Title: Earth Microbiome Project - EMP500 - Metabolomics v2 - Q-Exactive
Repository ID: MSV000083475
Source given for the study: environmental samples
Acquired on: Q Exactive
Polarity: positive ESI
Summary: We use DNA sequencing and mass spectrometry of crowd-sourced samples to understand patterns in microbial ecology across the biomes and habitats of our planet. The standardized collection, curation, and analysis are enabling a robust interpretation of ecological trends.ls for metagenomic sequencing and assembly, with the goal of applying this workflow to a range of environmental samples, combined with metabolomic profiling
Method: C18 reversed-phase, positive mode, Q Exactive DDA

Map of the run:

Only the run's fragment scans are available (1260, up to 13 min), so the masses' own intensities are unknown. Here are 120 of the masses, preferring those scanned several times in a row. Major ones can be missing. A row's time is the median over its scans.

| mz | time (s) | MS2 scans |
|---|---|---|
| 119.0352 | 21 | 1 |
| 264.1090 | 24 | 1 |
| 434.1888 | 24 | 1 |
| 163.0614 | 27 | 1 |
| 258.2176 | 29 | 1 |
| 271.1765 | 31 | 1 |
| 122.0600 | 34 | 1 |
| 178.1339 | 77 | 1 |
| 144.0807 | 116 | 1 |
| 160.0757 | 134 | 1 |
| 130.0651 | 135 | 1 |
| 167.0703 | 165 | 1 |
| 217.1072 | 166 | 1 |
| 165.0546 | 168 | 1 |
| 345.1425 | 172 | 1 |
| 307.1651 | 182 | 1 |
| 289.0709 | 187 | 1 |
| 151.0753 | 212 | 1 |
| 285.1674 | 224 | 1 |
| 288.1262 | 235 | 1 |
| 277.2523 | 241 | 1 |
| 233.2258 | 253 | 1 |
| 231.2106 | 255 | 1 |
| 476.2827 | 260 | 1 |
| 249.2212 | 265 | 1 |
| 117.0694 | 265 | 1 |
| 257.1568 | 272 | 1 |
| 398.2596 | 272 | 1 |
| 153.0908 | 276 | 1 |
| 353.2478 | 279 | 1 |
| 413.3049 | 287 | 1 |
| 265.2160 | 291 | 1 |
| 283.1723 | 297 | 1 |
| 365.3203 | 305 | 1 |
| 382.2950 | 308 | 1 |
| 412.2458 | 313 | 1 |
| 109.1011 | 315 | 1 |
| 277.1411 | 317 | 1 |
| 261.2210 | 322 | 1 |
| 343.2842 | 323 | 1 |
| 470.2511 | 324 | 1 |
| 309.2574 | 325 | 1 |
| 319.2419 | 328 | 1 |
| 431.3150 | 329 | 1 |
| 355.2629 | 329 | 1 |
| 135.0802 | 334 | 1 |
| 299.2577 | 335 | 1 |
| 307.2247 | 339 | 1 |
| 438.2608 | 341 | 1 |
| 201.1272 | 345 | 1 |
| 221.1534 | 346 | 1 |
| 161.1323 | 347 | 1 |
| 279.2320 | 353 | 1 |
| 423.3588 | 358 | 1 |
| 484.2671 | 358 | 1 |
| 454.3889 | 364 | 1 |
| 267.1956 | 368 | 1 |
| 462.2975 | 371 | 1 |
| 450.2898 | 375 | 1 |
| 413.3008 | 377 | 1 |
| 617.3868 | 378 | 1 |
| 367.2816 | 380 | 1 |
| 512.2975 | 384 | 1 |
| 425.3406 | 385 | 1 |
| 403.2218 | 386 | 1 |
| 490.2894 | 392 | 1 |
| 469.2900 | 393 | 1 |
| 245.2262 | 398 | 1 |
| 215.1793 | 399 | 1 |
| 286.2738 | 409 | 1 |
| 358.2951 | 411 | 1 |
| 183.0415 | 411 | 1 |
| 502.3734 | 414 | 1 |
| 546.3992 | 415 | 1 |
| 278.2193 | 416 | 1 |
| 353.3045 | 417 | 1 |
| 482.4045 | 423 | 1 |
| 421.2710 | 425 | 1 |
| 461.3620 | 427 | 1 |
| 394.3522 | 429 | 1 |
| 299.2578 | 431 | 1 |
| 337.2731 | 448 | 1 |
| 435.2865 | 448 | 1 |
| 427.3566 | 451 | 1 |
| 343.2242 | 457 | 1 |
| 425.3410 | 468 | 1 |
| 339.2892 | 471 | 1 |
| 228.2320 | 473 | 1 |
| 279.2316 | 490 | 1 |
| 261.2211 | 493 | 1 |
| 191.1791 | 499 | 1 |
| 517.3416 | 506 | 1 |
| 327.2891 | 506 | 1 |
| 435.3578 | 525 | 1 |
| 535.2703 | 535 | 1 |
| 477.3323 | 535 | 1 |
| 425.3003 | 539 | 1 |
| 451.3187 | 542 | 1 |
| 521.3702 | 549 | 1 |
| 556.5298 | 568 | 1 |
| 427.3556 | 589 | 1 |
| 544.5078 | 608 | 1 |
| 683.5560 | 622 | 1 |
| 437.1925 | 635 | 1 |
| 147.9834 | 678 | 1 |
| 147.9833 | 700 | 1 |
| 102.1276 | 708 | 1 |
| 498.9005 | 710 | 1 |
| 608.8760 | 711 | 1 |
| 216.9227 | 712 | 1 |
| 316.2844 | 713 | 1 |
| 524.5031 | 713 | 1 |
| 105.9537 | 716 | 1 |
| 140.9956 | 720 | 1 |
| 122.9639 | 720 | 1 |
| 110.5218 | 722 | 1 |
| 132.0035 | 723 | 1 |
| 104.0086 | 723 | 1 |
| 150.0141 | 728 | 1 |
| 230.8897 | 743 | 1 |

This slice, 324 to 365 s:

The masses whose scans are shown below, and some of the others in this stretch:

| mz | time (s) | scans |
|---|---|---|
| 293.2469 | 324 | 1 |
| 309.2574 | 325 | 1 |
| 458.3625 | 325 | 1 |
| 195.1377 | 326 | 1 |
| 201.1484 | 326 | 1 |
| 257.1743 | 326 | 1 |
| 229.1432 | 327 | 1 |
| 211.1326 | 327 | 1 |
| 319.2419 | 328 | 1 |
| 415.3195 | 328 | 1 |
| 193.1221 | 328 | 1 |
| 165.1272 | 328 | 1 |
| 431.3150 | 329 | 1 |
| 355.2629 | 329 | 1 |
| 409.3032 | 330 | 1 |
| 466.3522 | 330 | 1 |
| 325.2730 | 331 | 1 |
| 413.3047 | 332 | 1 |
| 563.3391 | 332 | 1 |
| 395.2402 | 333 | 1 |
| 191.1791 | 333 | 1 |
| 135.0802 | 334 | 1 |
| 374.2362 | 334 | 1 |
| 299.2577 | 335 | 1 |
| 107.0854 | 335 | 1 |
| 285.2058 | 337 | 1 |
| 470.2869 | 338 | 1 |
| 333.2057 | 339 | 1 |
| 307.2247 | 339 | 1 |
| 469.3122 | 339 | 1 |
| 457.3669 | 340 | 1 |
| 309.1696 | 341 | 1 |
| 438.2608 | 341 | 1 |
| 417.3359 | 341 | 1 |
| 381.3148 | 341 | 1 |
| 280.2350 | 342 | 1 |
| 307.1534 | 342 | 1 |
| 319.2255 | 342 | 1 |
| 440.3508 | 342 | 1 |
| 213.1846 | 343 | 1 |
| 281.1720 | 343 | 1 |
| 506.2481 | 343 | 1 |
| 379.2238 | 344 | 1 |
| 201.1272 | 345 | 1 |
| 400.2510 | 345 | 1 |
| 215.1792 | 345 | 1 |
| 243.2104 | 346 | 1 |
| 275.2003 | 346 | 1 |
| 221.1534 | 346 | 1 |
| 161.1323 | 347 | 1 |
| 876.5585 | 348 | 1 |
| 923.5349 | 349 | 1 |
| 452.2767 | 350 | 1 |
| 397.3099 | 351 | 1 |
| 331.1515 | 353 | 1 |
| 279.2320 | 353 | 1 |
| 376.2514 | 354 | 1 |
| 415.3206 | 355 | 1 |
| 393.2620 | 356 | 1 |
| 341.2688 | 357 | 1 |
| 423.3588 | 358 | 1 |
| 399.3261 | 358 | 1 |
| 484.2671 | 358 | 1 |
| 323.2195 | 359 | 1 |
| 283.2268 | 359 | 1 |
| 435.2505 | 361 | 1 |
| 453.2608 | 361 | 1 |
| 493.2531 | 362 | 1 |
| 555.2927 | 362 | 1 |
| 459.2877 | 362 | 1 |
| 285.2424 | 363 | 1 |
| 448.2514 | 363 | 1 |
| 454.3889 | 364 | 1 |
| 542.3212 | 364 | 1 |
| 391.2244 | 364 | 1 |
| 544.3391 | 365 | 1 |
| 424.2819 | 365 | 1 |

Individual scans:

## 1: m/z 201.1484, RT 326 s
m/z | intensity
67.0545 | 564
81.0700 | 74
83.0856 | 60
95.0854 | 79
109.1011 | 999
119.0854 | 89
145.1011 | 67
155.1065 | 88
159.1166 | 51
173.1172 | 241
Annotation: Ion C11H21O3+, likely [M+H]+ of C11H20O3; structure open. Confidence 0.98.
Chance of each structure for C11H20O3 [M+H]+: Ethyl 9-oxononanoate, CCOC(=O)CCCCCCCC=O 10%; something else 90%

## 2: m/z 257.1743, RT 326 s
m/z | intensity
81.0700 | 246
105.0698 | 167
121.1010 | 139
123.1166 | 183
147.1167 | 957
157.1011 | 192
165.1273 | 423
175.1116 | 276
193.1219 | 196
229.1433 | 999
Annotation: Ion C14H25O4+, likely [M+H]+ of C14H24O4; structure open. Confidence 0.91. Class: Fatty Acyls.
Chance of each structure for C14H24O4 [M+H]+: dimethyl (E)-dodec-2-enedioate, COC(=O)C=CCCCCCCCCC(=O)OC 16%; dimethyl (E)-5,6-dimethyldec-5-enedioate, COC(=O)CCCC(C)=C(C)CCCC(=O)OC 5%; dimethyl 6-methylideneundecanedioate, C=C(CCCCC(=O)OC)CCCCC(=O)OC 3%; something else 76%

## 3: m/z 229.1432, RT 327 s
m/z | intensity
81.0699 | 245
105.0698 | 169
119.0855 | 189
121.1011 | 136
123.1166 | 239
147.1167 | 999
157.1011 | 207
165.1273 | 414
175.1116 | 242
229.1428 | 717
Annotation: Lipid FA 12:2;O2 (C12H20O4, [M+H]+), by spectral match. Class: fatty acid.

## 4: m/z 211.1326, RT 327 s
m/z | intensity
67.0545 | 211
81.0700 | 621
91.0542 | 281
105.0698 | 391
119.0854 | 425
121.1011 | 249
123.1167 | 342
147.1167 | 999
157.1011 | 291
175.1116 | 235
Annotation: Comes out with scan 3, and together they fit one molecule, C12H20O4, as [M+H]+ there and [M+H-H2O]+ here. Mass differences fit 2 H2O to 175.1116, 3 H2O to 157.1011, CH2O2 + H2O to 147.1167. Tentatively the lipid FA 12:2;O2 (C12H20O4, [M+H-H2O]+). Confidence 0.51.

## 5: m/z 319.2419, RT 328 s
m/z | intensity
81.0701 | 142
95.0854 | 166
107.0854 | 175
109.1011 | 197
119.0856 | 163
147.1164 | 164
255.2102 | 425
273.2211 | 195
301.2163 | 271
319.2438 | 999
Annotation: Fragments with one fitting formula: 147.1164 C11H15+, 119.0856 C9H11+, 109.1011 C8H13+, 107.0854 C8H11+, 95.0854 C7H11+.

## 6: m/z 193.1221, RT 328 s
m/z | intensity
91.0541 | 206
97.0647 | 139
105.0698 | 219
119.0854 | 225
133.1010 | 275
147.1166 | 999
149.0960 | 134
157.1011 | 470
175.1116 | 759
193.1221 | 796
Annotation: Comes out with scan 3, and the two masses fit one molecule, C12H20O4, as [M+H]+ there and [M+H-2H2O]+ here. The ion is then C12H17O2+.

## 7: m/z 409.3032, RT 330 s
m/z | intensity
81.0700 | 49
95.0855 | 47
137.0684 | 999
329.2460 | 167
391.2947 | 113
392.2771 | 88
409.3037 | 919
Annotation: Ion C21H42N2NaO4+, likely [M+Na]+ of C21H42N2O4; structure open. Confidence 0.96.

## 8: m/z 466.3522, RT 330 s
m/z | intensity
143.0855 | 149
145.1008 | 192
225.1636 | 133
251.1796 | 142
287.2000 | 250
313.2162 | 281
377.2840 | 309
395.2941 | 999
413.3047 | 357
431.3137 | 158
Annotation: Level 3: related to the [M+NH4]+ ion of trihydroxycholestanoic acid, CC(CCCC(C)C1CCC2C3C(O)CC4CC(O)CCC4(C)C3CC(O)C12C)C(=O)O, with -H2 (-2.0157 Da). Ion C27H48NO5+, neutral C27H44O5. Treat the relationship as a lead only.

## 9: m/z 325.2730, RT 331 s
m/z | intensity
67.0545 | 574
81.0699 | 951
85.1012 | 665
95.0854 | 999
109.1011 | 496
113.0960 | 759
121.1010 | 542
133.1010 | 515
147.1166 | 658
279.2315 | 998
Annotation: Mass differences fit C2H6O to 279.2315. Ion C20H37O3+, likely [M+H]+ of C20H36O3; structure open. Confidence 0.85. Class: Fatty Acyls.

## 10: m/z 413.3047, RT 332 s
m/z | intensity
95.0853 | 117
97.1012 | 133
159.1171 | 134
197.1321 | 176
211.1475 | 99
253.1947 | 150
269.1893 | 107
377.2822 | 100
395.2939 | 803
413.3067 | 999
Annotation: Elutes with scan 8, and the two masses fit one molecule, C27H44O5, as [M+NH4]+ there and [M+H-2H2O]+ here. So this ion is probably C27H41O3+.

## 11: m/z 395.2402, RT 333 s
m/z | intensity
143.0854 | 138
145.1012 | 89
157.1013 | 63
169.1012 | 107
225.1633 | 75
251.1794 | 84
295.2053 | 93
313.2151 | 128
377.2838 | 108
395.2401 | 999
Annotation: Fragments with one fitting formula: 169.1012 C13H13+, 157.1013 C12H13+, 145.1012 C11H13+, 143.0854 C11H11+.

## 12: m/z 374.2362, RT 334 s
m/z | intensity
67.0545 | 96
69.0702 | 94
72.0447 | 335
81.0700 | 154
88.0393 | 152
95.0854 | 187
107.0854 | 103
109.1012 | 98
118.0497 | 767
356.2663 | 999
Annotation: Fragments with one fitting formula: 118.0497 C4H8NO3+, 95.0854 C7H11+, 88.0393 C3H6NO2+, 81.0700 C6H9+, 72.0447 C3H6NO+.

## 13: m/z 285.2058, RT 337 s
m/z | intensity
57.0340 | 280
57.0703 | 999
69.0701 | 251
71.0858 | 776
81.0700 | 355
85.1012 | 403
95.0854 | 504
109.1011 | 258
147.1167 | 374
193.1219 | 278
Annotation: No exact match. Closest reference: MG 12:0 ([M+H-H2O]+ 257.2111), shifted by +27.9949 (+CO). Ion formula C16H29O4+. Treat the relationship as a lead only.

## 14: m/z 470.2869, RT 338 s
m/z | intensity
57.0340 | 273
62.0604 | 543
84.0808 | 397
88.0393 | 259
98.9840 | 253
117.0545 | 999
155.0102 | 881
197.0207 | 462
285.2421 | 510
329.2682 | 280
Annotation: Mass differences fit C2H8NO4P to 329.2682. Ion formula probably C21H45NO8P+. Another ion of the same compound would help confirm this. Confidence 0.73.

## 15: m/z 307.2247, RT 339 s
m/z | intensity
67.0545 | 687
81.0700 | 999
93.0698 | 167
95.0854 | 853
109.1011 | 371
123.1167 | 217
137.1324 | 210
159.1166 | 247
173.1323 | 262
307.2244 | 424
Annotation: Ion formula probably C17H32NaO3+. Another ion of the same compound would help confirm this. Confidence 0.85.

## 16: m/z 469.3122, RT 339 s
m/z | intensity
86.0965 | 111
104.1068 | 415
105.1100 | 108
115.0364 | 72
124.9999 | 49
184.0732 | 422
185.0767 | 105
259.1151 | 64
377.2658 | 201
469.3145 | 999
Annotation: Ion formula probably C22H47NO7P+. Confidence 0.86. Class: Glycerophospholipids. What was isolated is the M+1 isotope of that ion.

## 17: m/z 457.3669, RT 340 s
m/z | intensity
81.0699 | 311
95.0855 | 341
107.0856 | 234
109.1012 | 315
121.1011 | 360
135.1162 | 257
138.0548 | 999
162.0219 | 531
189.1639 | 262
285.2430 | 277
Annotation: Ion formula C30H49O3+; adduct and structure open. Confidence 1.00. Class: Prenol lipids.

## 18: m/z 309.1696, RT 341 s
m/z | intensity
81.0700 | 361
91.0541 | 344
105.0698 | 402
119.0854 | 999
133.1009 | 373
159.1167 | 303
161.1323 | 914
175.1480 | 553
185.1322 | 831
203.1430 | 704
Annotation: Ion formula C17H25O5+; adduct and structure open. Confidence 0.99.

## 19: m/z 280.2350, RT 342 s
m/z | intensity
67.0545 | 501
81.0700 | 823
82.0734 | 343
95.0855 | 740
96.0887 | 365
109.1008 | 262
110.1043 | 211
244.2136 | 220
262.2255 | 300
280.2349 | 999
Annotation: Mass differences fit H2O to 262.2255, 2 H2O to 244.2136. Ion formula C18H31O2+; adduct and structure open. Confidence 0.98. Class: Fatty Acyls. What was isolated is the M+1 isotope of that ion.

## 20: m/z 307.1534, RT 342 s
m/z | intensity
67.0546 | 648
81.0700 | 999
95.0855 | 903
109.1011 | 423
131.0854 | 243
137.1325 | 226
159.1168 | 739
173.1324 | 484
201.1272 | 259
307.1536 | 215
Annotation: Ion formula probably C15H24NaO5+. Confidence 0.70.

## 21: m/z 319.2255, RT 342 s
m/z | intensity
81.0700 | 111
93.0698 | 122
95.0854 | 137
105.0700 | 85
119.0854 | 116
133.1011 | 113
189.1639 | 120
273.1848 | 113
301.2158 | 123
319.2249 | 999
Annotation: Mass differences fit H2O to 301.2158, C2H6O to 273.1848. Ion formula probably C20H31O3+. A better scan would help confirm this. Confidence 0.82.
Chance of each structure for C20H32O4 [M+H-H2O]+: Prostaglandin A1, CCCCCC(O)C=CC1C=CC(=O)C1CCCCCCC(=O)O 43%; CCCCCC(O)C=CC1=C(CCCCCCC(=O)O)CCC1=O 14%; CCCCCC1C(=O)C=CC1C=CC(O)CCCCCCC(=O)O 4%; CCCCCC1=C(C=CC(O)CCCCCCC(=O)O)C(=O)CC1 4%; something else 35%

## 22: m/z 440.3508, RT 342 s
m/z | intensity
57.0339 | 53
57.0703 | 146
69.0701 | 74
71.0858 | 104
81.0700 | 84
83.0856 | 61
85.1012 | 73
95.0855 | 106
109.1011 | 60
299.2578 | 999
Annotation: Ion formula probably C27H47NNaO2+. Another ion of the same compound would help confirm this. Confidence 0.71.

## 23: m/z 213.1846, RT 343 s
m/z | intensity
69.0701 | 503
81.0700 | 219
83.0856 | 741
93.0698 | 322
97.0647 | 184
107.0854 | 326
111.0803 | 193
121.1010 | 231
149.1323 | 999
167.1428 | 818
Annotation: Ion formula C13H25O2+; adduct and structure open. Confidence 1.00.

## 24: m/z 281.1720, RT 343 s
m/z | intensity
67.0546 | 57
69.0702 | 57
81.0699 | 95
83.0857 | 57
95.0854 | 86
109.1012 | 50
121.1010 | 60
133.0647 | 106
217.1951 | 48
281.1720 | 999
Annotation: Ion formula C14H26NaO4+; adduct and structure open. Another ion of the same compound would help confirm this. Confidence 0.98.

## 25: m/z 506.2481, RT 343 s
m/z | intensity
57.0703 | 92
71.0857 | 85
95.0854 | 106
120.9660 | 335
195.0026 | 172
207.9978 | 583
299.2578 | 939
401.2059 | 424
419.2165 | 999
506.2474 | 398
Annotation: Tentatively the lipid LPS 15:0 (C21H42NO9P, [M+Na]+). Confidence 0.67.

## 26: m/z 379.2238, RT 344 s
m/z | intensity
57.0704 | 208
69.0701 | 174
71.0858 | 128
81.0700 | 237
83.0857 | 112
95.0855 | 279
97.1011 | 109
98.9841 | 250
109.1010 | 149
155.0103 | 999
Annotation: Fragments with one fitting formula: 109.1010 C8H13+, 95.0855 C7H11+, 81.0700 C6H9+, 69.0701 C5H9+, 57.0704 C4H9+. Candidate ion formulas, none certain: C18H36O6P+, score 0.38.

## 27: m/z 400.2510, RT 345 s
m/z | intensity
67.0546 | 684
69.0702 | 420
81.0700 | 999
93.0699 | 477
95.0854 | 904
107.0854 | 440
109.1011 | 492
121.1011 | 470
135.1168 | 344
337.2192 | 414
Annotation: Ion C21H38NO4S+, likely [M+H]+ of C21H37NO4S; structure open. Confidence 0.79.

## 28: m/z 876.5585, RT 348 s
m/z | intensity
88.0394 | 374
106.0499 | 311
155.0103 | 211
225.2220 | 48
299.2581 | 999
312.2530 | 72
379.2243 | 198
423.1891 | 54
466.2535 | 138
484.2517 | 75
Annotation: Fragments with one fitting formula: 106.0499 C3H8NO3+, 88.0394 C3H6NO2+.

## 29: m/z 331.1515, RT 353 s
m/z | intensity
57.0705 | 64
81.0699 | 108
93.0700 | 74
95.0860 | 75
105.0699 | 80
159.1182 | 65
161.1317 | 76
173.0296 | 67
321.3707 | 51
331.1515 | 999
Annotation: Ion formula probably C17H24NaO5+. Confidence 0.82.

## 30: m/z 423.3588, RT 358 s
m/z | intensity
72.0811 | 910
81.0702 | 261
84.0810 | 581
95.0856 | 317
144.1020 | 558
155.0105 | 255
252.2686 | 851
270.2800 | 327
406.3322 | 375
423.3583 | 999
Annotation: Mass differences fit NH3 to 406.3322. Ion C25H47N2O3+, likely [M+H]+ of C25H46N2O3; structure open. Confidence 0.87.

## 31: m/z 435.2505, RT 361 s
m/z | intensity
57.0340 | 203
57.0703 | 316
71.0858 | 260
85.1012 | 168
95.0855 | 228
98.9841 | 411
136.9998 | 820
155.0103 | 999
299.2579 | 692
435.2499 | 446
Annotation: Tentatively the lipid LPG 15:0 (C21H43O9P, [M+H-2H2O]+). Confidence 0.64.

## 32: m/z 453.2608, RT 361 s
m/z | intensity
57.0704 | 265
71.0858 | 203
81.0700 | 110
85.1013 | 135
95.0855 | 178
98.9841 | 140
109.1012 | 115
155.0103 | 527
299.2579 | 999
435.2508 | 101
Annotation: Elutes with scan 31, and the two masses fit one molecule, C21H43O9P, as [M+H-2H2O]+ there and [M+H-H2O]+ here. So this ion is probably C21H42O8P+.

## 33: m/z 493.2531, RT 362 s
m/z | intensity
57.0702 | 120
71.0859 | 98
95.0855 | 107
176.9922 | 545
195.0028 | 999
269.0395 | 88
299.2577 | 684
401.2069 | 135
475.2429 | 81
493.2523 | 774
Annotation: Lipid LPG 15:0 (C21H43O9P, [M+Na]+); chains and positions are not fixed. Confidence 0.93.

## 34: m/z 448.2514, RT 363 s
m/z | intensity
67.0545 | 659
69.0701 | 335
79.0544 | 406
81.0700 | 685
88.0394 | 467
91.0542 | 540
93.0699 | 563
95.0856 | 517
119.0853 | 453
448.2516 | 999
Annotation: Ion formula probably C25H38NO4S+. Confidence 0.54.

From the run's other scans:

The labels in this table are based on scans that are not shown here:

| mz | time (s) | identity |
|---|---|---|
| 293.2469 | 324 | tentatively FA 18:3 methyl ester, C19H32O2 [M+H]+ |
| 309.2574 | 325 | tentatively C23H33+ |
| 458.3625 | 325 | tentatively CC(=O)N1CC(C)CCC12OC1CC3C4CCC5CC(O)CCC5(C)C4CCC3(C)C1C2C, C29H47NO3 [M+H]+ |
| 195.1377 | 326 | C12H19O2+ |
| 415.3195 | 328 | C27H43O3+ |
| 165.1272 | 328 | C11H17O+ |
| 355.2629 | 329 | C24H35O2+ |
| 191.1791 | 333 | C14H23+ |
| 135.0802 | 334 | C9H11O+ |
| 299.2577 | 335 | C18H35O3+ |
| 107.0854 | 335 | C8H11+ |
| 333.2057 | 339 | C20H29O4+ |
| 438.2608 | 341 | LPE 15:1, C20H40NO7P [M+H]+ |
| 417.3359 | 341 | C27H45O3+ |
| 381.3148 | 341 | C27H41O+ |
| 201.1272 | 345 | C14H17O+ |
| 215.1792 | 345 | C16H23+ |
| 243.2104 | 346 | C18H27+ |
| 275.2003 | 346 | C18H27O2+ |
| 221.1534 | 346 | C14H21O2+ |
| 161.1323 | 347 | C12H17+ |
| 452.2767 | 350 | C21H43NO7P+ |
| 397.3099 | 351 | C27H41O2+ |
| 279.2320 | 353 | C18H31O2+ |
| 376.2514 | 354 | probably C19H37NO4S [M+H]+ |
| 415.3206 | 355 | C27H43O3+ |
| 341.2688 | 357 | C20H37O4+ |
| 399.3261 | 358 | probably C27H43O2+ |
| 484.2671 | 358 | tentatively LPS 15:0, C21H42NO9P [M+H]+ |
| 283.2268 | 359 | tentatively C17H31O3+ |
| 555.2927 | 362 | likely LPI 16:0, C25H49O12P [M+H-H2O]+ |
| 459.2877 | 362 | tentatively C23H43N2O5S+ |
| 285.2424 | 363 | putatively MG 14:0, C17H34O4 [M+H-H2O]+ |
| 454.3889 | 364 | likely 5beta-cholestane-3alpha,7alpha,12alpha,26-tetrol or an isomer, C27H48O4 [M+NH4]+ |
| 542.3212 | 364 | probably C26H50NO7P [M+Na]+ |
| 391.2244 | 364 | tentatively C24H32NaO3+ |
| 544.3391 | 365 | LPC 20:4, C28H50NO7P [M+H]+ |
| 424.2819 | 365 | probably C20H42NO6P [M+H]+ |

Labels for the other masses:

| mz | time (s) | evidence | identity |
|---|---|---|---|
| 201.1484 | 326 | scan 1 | probably C11H20O3 [M+H]+ |
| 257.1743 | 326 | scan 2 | probably C14H24O4 [M+H]+ |
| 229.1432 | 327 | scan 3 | putatively FA 12:2;O2, C12H20O4 [M+H]+ |
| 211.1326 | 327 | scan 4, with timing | probably [M+H-H2O]+ of the molecule that gives 229.1432 (putatively FA 12:2;O2) |
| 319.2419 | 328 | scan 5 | unknown |
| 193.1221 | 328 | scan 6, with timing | probably [M+H-2H2O]+ of the molecule that gives 229.1432 (putatively FA 12:2;O2) |
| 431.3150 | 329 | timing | probably [M+H-H2O]+ of the molecule that gives 466.3522 (C27H44O5) |
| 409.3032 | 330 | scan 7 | probably C21H42N2O4 [M+Na]+ |
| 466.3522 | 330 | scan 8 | probably C27H44O5 [M+NH4]+ |
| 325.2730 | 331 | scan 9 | probably C20H36O3 [M+H]+ |
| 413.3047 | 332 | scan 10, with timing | probably [M+H-2H2O]+ of the molecule that gives 466.3522 (C27H44O5) |
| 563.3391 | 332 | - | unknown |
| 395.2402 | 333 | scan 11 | unknown |
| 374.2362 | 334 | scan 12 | unknown |
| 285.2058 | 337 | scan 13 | C16H29O4+ |
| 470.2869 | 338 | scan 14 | tentatively C21H45NO8P+ |
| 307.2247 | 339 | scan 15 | tentatively C17H32NaO3+ |
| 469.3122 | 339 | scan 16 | perhaps an isotope peak of C22H47NO7P+ |
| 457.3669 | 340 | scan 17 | C30H49O3+ |
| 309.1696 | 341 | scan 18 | C17H25O5+ |
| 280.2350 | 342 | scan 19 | perhaps an isotope peak of C18H31O2+ |
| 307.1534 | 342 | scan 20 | tentatively C15H24NaO5+ |
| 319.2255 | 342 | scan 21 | tentatively C20H31O3+ |
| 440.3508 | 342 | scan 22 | tentatively C27H47NNaO2+ |
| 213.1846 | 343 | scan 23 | C13H25O2+ |
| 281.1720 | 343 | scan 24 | probably C14H26NaO4+ |
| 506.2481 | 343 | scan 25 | tentatively LPS 15:0, C21H42NO9P [M+Na]+ |
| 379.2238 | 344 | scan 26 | unknown |
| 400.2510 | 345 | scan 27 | probably C21H37NO4S [M+H]+ |
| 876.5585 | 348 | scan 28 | unknown |
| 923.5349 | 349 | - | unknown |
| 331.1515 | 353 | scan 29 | tentatively C17H24NaO5+ |
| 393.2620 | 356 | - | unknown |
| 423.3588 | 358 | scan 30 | probably C25H46N2O3 [M+H]+ |
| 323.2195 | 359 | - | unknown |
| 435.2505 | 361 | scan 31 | tentatively LPG 15:0, C21H43O9P [M+H-2H2O]+ |
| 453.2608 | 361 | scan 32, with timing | probably [M+H-H2O]+ of the molecule that gives 493.2531 (LPG 15:0) |
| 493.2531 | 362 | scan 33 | LPG 15:0, C21H43O9P [M+Na]+ |
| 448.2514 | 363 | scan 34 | tentatively C25H38NO4S+ |

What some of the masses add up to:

- At 327 s, 3 masses probably come from one molecule, putatively FA 12:2;O2 (C12H20O4): 229.1432 [M+H]+, 211.1326 [M+H-H2O]+ and 193.1221 [M+H-2H2O]+.
- At 330 s, 3 masses probably come from one molecule, C27H44O5: 466.3522 [M+NH4]+, 431.3150 [M+H-H2O]+ and 413.3047 [M+H-2H2O]+.
- At 362 s, 2 masses probably come from one molecule, LPG 15:0 (C21H43O9P): 493.2531 [M+Na]+ and 453.2608 [M+H-H2O]+.